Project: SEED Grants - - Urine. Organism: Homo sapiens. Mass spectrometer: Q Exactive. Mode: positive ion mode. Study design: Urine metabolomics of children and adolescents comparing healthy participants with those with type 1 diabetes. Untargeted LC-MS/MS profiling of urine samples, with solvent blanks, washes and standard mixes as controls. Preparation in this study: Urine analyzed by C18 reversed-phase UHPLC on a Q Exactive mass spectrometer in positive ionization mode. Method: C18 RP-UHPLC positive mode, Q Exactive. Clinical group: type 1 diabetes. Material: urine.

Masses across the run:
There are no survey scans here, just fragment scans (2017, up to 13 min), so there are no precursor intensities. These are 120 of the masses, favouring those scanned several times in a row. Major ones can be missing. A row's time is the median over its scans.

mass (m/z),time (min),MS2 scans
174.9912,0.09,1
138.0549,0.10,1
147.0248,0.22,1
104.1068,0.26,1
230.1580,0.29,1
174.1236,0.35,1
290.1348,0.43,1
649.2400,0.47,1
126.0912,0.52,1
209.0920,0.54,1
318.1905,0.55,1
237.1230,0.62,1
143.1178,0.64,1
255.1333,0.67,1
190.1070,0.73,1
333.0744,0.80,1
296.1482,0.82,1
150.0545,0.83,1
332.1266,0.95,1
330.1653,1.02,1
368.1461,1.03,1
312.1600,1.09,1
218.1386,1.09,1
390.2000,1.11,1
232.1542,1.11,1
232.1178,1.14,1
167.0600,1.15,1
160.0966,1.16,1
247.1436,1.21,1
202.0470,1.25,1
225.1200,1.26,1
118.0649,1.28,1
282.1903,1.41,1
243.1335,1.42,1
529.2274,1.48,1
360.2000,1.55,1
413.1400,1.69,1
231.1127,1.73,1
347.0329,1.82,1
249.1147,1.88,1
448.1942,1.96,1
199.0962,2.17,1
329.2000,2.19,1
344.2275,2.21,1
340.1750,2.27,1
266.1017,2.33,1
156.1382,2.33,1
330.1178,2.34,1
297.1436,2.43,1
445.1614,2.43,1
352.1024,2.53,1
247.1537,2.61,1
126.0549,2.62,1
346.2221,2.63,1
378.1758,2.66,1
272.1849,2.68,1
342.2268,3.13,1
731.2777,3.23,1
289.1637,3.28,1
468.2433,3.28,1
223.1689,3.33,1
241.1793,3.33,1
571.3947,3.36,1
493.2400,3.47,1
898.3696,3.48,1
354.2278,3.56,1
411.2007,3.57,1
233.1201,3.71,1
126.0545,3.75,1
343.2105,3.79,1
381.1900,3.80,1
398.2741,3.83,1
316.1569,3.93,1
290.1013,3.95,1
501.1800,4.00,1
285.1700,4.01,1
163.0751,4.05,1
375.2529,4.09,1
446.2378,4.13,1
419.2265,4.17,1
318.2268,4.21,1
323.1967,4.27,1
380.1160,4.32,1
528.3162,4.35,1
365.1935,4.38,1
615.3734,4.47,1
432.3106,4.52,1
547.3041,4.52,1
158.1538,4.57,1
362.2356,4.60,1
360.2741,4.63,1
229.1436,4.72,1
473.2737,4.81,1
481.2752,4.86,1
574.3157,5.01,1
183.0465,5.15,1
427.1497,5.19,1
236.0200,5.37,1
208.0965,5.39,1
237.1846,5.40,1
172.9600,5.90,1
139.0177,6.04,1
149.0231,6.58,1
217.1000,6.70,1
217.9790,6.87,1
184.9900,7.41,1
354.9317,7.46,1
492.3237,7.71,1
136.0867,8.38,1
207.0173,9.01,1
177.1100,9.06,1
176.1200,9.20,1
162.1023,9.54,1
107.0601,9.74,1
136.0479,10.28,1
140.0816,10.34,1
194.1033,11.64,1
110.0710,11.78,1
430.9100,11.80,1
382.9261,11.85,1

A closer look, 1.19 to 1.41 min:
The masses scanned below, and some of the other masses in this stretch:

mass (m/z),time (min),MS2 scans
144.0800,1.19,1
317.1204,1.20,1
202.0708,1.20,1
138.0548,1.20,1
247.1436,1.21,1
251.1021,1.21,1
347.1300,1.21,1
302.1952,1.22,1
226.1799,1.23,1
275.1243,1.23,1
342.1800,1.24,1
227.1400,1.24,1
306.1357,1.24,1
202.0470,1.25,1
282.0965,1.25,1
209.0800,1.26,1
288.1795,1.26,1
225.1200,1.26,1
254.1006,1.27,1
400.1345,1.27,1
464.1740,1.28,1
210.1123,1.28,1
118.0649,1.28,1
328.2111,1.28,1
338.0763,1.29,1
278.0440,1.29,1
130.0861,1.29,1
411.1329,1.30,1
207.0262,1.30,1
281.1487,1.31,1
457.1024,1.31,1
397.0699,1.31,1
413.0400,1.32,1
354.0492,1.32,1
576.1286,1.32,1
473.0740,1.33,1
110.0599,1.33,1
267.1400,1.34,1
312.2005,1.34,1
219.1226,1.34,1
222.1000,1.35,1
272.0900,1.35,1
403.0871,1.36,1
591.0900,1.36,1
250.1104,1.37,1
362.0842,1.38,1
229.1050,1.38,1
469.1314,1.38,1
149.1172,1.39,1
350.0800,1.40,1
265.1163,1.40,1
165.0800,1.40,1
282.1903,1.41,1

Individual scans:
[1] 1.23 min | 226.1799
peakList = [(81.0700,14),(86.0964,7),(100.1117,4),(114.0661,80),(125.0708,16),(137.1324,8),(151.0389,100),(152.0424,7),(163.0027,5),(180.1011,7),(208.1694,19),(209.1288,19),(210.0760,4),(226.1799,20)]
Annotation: Tentative composition C13H24NO2+. This spectrum alone may not be enough to confirm it.

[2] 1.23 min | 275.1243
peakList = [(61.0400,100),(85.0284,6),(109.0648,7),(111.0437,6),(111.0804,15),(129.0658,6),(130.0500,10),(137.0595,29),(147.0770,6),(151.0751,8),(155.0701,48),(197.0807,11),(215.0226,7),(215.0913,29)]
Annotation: Tentative composition C11H19N2O6+.
Assigned peaks:
215.0913: C10H15O5+ loss of CH4N2O
197.0807: C10H13O4+ loss of CH6N2O2
155.0701: C8H11O3+
151.0751: C9H11O2+
147.0770: C5H11N2O3+
137.0595: C8H9O2+
130.0500: C5H8NO3+
129.0658: C5H9N2O2+
111.0804: C7H11O+
111.0437: C6H7O2+
109.0648: C7H9O+
85.0284: C4H5O2+

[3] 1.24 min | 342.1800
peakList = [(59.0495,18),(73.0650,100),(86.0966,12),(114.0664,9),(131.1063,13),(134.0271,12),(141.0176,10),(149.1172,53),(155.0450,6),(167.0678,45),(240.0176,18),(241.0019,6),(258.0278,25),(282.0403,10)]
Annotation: Low-mass fragments fit 155.0450 C6H7N2O3+, 149.1172 C7H17O3+, 86.0966 C5H12N+, 73.0650 C4H9O+, 59.0495 C3H7O+.

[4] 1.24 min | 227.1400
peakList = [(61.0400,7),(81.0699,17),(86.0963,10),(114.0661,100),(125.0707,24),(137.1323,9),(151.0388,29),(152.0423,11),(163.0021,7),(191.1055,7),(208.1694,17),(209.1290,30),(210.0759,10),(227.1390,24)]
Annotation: C11H19N2O3+; most likely C11H18N2O3 as [M+H]+. No structure assigned.

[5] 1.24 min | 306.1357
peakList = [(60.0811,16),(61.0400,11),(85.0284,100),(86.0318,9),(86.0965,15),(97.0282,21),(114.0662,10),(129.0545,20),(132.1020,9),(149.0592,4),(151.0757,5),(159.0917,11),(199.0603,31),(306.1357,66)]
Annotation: Low-mass fragments fit 159.0917 C10H11N2+, 132.1020 C6H14NO2+, 129.0545 C6H9O3+, 86.0965 C5H12N+, 85.0284 C4H5O2+, 60.0811 C3H10N+. Often a marker: 85.0284 (the acylcarnitine marker); isomers are possible. Candidate ion formulas, none certain: C13H24NO5S+, score 0.18.

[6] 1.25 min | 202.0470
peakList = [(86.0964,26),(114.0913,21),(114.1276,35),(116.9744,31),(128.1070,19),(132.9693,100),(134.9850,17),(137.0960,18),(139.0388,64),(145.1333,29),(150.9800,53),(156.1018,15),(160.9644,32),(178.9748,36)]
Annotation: Tentative composition C9H9NNaO3+. This ion alone may not settle the call. Much of the strong signal is not assigned to this ion.

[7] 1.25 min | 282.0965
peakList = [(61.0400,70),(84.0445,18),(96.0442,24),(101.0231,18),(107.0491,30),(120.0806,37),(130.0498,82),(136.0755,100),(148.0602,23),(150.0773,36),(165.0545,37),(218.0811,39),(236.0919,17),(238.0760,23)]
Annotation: Likely O=C(O)CCC(=O)NC(Cc1ccc(O)cc1)C(=O)O (C13H15NO6, [M+H]+).
Ranked candidates for C13H15NO6 [M+H]+:
O=C(O)CCC(=O)NC(Cc1ccc(O)cc1)C(=O)O 72%
other 28%
Assigned peaks:
236.0919: C12H14NO4+ loss of CH2O2
218.0811: C12H12NO3+ loss of CH2O2 + H2O
165.0545: C9H9O3+ (*C(Cc1ccc(O)cc1)C(=O)O)
148.0602: C5H10NO4+
136.0755: C8H10NO+ tyrosine immonium
130.0498: C5H8NO3+
120.0806: C8H10N+ phenylalanine immonium
107.0491: C7H7O+ hydroxybenzyl
101.0231: C4H5O3+ (*C(=O)CCC(=O)O)
96.0442: C5H6NO+
84.0445: C4H6NO+

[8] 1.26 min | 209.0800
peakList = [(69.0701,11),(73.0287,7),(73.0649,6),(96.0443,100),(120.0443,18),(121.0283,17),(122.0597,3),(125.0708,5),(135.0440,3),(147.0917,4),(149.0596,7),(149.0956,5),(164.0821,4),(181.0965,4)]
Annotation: Tentative composition C11H13O4+. This scan alone may not settle the call. Much of the strong signal is not assigned to this ion.

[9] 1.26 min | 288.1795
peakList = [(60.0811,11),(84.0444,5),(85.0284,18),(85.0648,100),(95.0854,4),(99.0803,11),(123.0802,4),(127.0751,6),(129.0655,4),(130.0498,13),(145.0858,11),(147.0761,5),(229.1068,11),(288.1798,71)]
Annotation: C14H26NO5+; most likely C14H25NO5 as [M+H]+. No structure assigned.
Ranked candidates for C14H25NO5 [M+H]+:
C[N+](C)(C)CC(CC(=O)[O-])OC(=O)CC1CCCCO1 (in silico) 9%
other 91%
Assigned peaks:
288.1798: C14H26NO5+ precursor
229.1068: C11H17O5+ loss of C3H9N
145.0858: C7H13O3+
130.0498: C5H8NO3+
127.0751: C7H11O2+
123.0802: C8H11O+
99.0803: C6H11O+
85.0648: C5H9O+
85.0284: C4H5O2+
84.0444: C4H6NO+
60.0811: C3H10N+

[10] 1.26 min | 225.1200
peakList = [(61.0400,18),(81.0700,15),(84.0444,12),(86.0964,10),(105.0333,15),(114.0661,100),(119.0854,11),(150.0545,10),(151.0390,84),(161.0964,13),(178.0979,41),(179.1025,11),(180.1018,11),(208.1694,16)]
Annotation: Low-mass fragments fit 86.0964 C5H12N+, 84.0444 C4H6NO+, 81.0700 C6H9+.

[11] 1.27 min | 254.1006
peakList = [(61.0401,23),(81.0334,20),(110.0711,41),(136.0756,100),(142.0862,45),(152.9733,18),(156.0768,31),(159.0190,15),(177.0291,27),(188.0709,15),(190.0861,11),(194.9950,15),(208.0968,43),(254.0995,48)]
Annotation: Tentative composition C12H16NO5+. This scan alone may not settle the call.
Ranked candidates for C12H15NO5 [M+H]+:
N-Lactoyl-tyrosine (N-Lac-Tyr), CC(O)C(=O)NC(Cc1ccc(O)cc1)C(=O)O 10%
other 90%
Assigned peaks:
254.0995: C12H16NO5+ precursor
208.0968: C11H14NO3+ loss of CH2O2
190.0861: C11H12NO2+ loss of CH2O2 + H2O
188.0709: C11H10NO2+
142.0862: C7H12NO2+
136.0756: C8H10NO+
81.0334: C5H5O+

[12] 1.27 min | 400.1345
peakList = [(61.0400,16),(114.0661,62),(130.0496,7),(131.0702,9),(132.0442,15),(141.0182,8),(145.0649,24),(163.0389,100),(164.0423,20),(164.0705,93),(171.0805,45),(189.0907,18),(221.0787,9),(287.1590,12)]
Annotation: Candidate ion formulas, none certain: C16H22N3O9+, score 0.68. Under C16H22N3O9+: assigned product ions: 189.0907 C12H13O2+, 171.0805 C12H11O+, 164.0705 C9H10NO2+, 163.0389 C9H7O3+, 145.0649 C10H9O+, 141.0182 C6H5O4+, 132.0442 C8H6NO+, 131.0702 C6H11O3+, 130.0496 C5H8NO3+, 114.0661 C4H8N3O+.

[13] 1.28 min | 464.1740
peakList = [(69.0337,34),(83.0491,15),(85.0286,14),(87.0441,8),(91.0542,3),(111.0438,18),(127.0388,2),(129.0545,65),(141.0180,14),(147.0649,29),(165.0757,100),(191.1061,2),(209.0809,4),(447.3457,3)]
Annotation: Tentative composition C19H30NO12+. This scan alone may not settle the call.
Assigned peaks:
165.0757: C6H13O5+
147.0649: C6H11O4+
141.0180: C6H5O4+
129.0545: C6H9O3+
111.0438: C6H7O2+
87.0441: C4H7O2+
85.0286: C4H5O2+
83.0491: C5H7O+
69.0337: C4H5O+

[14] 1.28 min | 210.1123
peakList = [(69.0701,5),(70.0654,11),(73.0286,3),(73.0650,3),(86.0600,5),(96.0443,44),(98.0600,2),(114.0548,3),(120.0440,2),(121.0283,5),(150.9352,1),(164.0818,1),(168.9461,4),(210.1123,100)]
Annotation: Tentative composition C11H16NO3+.
Ranked candidates for C11H15NO3 [M+H]+:
6-(4-oxo-1-pyridinyl)hexanoic acid, O=C(O)CCCCCn1ccc(=O)cc1 11%
6-pyridin-3-yloxyhexanoic acid, O=C(O)CCCCCOc1cccnc1 5%
other 84%
Assigned peaks:
210.1123: C11H16NO3+ precursor
121.0283: C7H5O2+ loss of C4H11NO
114.0548: C5H8NO2+ loss of C6H8O
98.0600: C5H8NO+
96.0443: C5H6NO+
86.0600: C4H8NO+
73.0650: C4H9O+
73.0286: C3H5O2+
70.0654: C4H8N+
69.0701: C5H9+

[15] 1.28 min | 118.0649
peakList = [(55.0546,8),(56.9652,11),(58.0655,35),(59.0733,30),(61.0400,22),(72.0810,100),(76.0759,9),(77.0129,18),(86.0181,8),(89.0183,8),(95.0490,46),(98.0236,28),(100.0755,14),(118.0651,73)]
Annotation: Tentative composition C8H8N+.

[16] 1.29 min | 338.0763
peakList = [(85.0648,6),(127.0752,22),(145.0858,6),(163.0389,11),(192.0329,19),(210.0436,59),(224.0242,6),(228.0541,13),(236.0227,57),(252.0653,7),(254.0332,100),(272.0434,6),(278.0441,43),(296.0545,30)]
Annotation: Low-mass fragments fit 145.0858 C7H13O3+, 127.0752 C7H11O2+, 85.0648 C5H9O+.

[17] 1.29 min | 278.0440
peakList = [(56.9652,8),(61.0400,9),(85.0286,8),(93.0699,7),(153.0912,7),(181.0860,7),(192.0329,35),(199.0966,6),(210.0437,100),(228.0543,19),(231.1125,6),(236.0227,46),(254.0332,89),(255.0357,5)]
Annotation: Low-mass fragments fit 93.0699 C7H9+, 85.0286 C4H5O2+.

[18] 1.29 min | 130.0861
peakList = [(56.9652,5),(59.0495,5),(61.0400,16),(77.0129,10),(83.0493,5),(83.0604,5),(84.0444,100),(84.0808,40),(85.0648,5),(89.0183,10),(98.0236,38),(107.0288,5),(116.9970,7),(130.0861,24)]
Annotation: C6H12NO2+; most likely C6H11NO2 as [M+H]+. No structure assigned.
Assigned peaks:
130.0861: C6H12NO2+ precursor
85.0648: C5H9O+ loss of CH3NO
84.0808: C5H10N+ loss of CH2O2
84.0444: C4H6NO+ loss of C2H6O
83.0493: C5H7O+ loss of CH5NO
59.0495: C3H7O+ loss of C3H5NO

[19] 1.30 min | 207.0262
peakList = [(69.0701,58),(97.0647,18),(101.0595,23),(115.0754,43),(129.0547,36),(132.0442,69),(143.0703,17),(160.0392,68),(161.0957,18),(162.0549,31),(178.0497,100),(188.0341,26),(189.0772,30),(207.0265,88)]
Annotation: Tentative composition C8H8NaO5+. This ion alone may not settle the call. Much of the strong signal is not assigned to this ion.

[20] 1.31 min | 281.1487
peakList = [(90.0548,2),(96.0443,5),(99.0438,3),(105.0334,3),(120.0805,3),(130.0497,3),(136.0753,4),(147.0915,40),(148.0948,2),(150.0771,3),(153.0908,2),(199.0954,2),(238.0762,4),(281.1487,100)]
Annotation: Low-mass fragments fit 147.0915 C9H11N2+, 130.0497 C5H8NO3+, 120.0805 C8H10N+, 96.0443 C5H6NO+. Candidate ion formulas, none certain: C14H21N2O4+, score 0.42.

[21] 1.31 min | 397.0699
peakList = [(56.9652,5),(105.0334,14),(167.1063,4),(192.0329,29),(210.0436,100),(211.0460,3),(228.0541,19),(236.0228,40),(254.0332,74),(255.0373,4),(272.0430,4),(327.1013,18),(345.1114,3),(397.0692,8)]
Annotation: Candidate ion formulas, none certain: C16H17N2O8S+, score 0.43.

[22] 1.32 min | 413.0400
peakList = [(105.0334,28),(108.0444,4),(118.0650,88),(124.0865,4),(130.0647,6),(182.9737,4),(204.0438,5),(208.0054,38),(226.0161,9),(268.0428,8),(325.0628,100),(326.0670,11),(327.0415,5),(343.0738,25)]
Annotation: Reads as iron adduct ion (FeC18H17N2O6+).

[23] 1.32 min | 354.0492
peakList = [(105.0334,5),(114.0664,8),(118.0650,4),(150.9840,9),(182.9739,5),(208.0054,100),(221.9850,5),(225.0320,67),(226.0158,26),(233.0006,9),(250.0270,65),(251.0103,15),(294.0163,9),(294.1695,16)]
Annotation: No annotation.

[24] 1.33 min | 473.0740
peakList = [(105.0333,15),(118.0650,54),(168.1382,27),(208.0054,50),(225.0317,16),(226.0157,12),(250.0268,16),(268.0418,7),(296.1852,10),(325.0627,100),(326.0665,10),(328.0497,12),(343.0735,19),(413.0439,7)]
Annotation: Low-mass fragments fit 168.1382 C10H18NO+, 118.0650 C8H8N+.

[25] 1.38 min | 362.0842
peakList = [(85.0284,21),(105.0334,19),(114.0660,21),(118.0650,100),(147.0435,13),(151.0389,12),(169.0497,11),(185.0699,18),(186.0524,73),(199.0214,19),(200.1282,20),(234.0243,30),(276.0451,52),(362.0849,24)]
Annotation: C15H17NNaO8+; most likely C15H17NO8 as [M+Na]+. No structure assigned.
Assigned peaks:
362.0849: C15H17NNaO8+ precursor
234.0243: C7H8NO8+
199.0214: C6H8NaO6+
186.0524: C9H9NNaO2+
169.0497: C8H9O4+
151.0389: C8H7O3+
147.0435: C9H7O2+
118.0650: C8H8N+
105.0334: C7H5O+
85.0284: C4H5O2+

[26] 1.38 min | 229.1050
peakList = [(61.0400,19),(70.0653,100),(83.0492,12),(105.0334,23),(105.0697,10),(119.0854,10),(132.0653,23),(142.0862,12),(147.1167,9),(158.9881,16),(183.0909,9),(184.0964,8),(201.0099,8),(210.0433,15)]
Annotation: Low-mass fragments fit 119.0854 C9H11+, 105.0697 C8H9+, 70.0653 C4H8N+. Often a marker: 70.0653 (proline immonium); isomers are possible.

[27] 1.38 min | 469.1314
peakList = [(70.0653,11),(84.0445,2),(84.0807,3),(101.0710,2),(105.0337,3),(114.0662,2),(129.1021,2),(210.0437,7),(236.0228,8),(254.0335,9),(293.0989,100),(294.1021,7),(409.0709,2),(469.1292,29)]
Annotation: Losses from the precursor: C6H8O6 to 293.0989. Low-mass fragments fit 70.0653 C4H8N+.

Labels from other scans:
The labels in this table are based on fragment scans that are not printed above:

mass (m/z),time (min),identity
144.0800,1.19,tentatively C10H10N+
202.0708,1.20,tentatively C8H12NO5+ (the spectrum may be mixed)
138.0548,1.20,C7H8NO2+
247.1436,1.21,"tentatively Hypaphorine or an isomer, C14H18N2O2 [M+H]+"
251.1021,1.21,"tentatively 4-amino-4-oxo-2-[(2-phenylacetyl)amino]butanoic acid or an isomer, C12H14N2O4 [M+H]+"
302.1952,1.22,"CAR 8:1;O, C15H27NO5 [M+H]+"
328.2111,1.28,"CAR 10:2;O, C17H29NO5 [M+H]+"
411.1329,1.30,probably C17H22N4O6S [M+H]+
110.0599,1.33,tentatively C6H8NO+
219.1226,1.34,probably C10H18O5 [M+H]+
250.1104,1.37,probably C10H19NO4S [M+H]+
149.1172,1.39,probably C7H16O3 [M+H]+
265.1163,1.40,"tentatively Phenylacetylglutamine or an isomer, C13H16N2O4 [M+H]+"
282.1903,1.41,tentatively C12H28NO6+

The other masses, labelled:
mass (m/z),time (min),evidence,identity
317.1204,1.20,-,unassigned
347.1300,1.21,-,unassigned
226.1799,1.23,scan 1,tentatively C13H24NO2+
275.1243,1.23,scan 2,tentatively C11H19N2O6+
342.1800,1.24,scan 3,unassigned
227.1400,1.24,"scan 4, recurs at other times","probably C11H18N2O3 [M+H]+ (perhaps background, or a peak's tail)"
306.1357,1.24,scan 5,unassigned
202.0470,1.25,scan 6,tentatively C9H9NNaO3+ (the spectrum may be mixed)
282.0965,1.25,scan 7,"likely O=C(O)CCC(=O)NC(Cc1ccc(O)cc1)C(=O)O, C13H15NO6 [M+H]+"
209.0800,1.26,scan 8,tentatively C11H13O4+ (the spectrum may be mixed)
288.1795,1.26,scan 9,probably C14H25NO5 [M+H]+
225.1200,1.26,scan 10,unassigned
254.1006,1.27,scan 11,tentatively C12H16NO5+
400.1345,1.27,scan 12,unassigned
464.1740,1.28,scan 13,tentatively C19H30NO12+
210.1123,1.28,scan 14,tentatively C11H16NO3+
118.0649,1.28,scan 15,tentatively C8H8N+
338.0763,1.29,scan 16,unassigned
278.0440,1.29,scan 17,unassigned
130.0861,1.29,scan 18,probably C6H11NO2 [M+H]+
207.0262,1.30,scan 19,tentatively C8H8NaO5+ (the spectrum may be mixed)
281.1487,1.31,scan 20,unassigned
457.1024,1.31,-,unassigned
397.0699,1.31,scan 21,unassigned
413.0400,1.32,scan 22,probably an iron adduct ion
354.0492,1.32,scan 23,unassigned
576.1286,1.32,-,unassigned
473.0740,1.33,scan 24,unassigned
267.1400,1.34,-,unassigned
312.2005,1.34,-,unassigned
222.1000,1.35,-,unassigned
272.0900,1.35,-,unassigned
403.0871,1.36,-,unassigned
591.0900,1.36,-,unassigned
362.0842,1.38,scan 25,probably C15H17NO8 [M+Na]+
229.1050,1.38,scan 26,unassigned
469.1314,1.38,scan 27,unassigned
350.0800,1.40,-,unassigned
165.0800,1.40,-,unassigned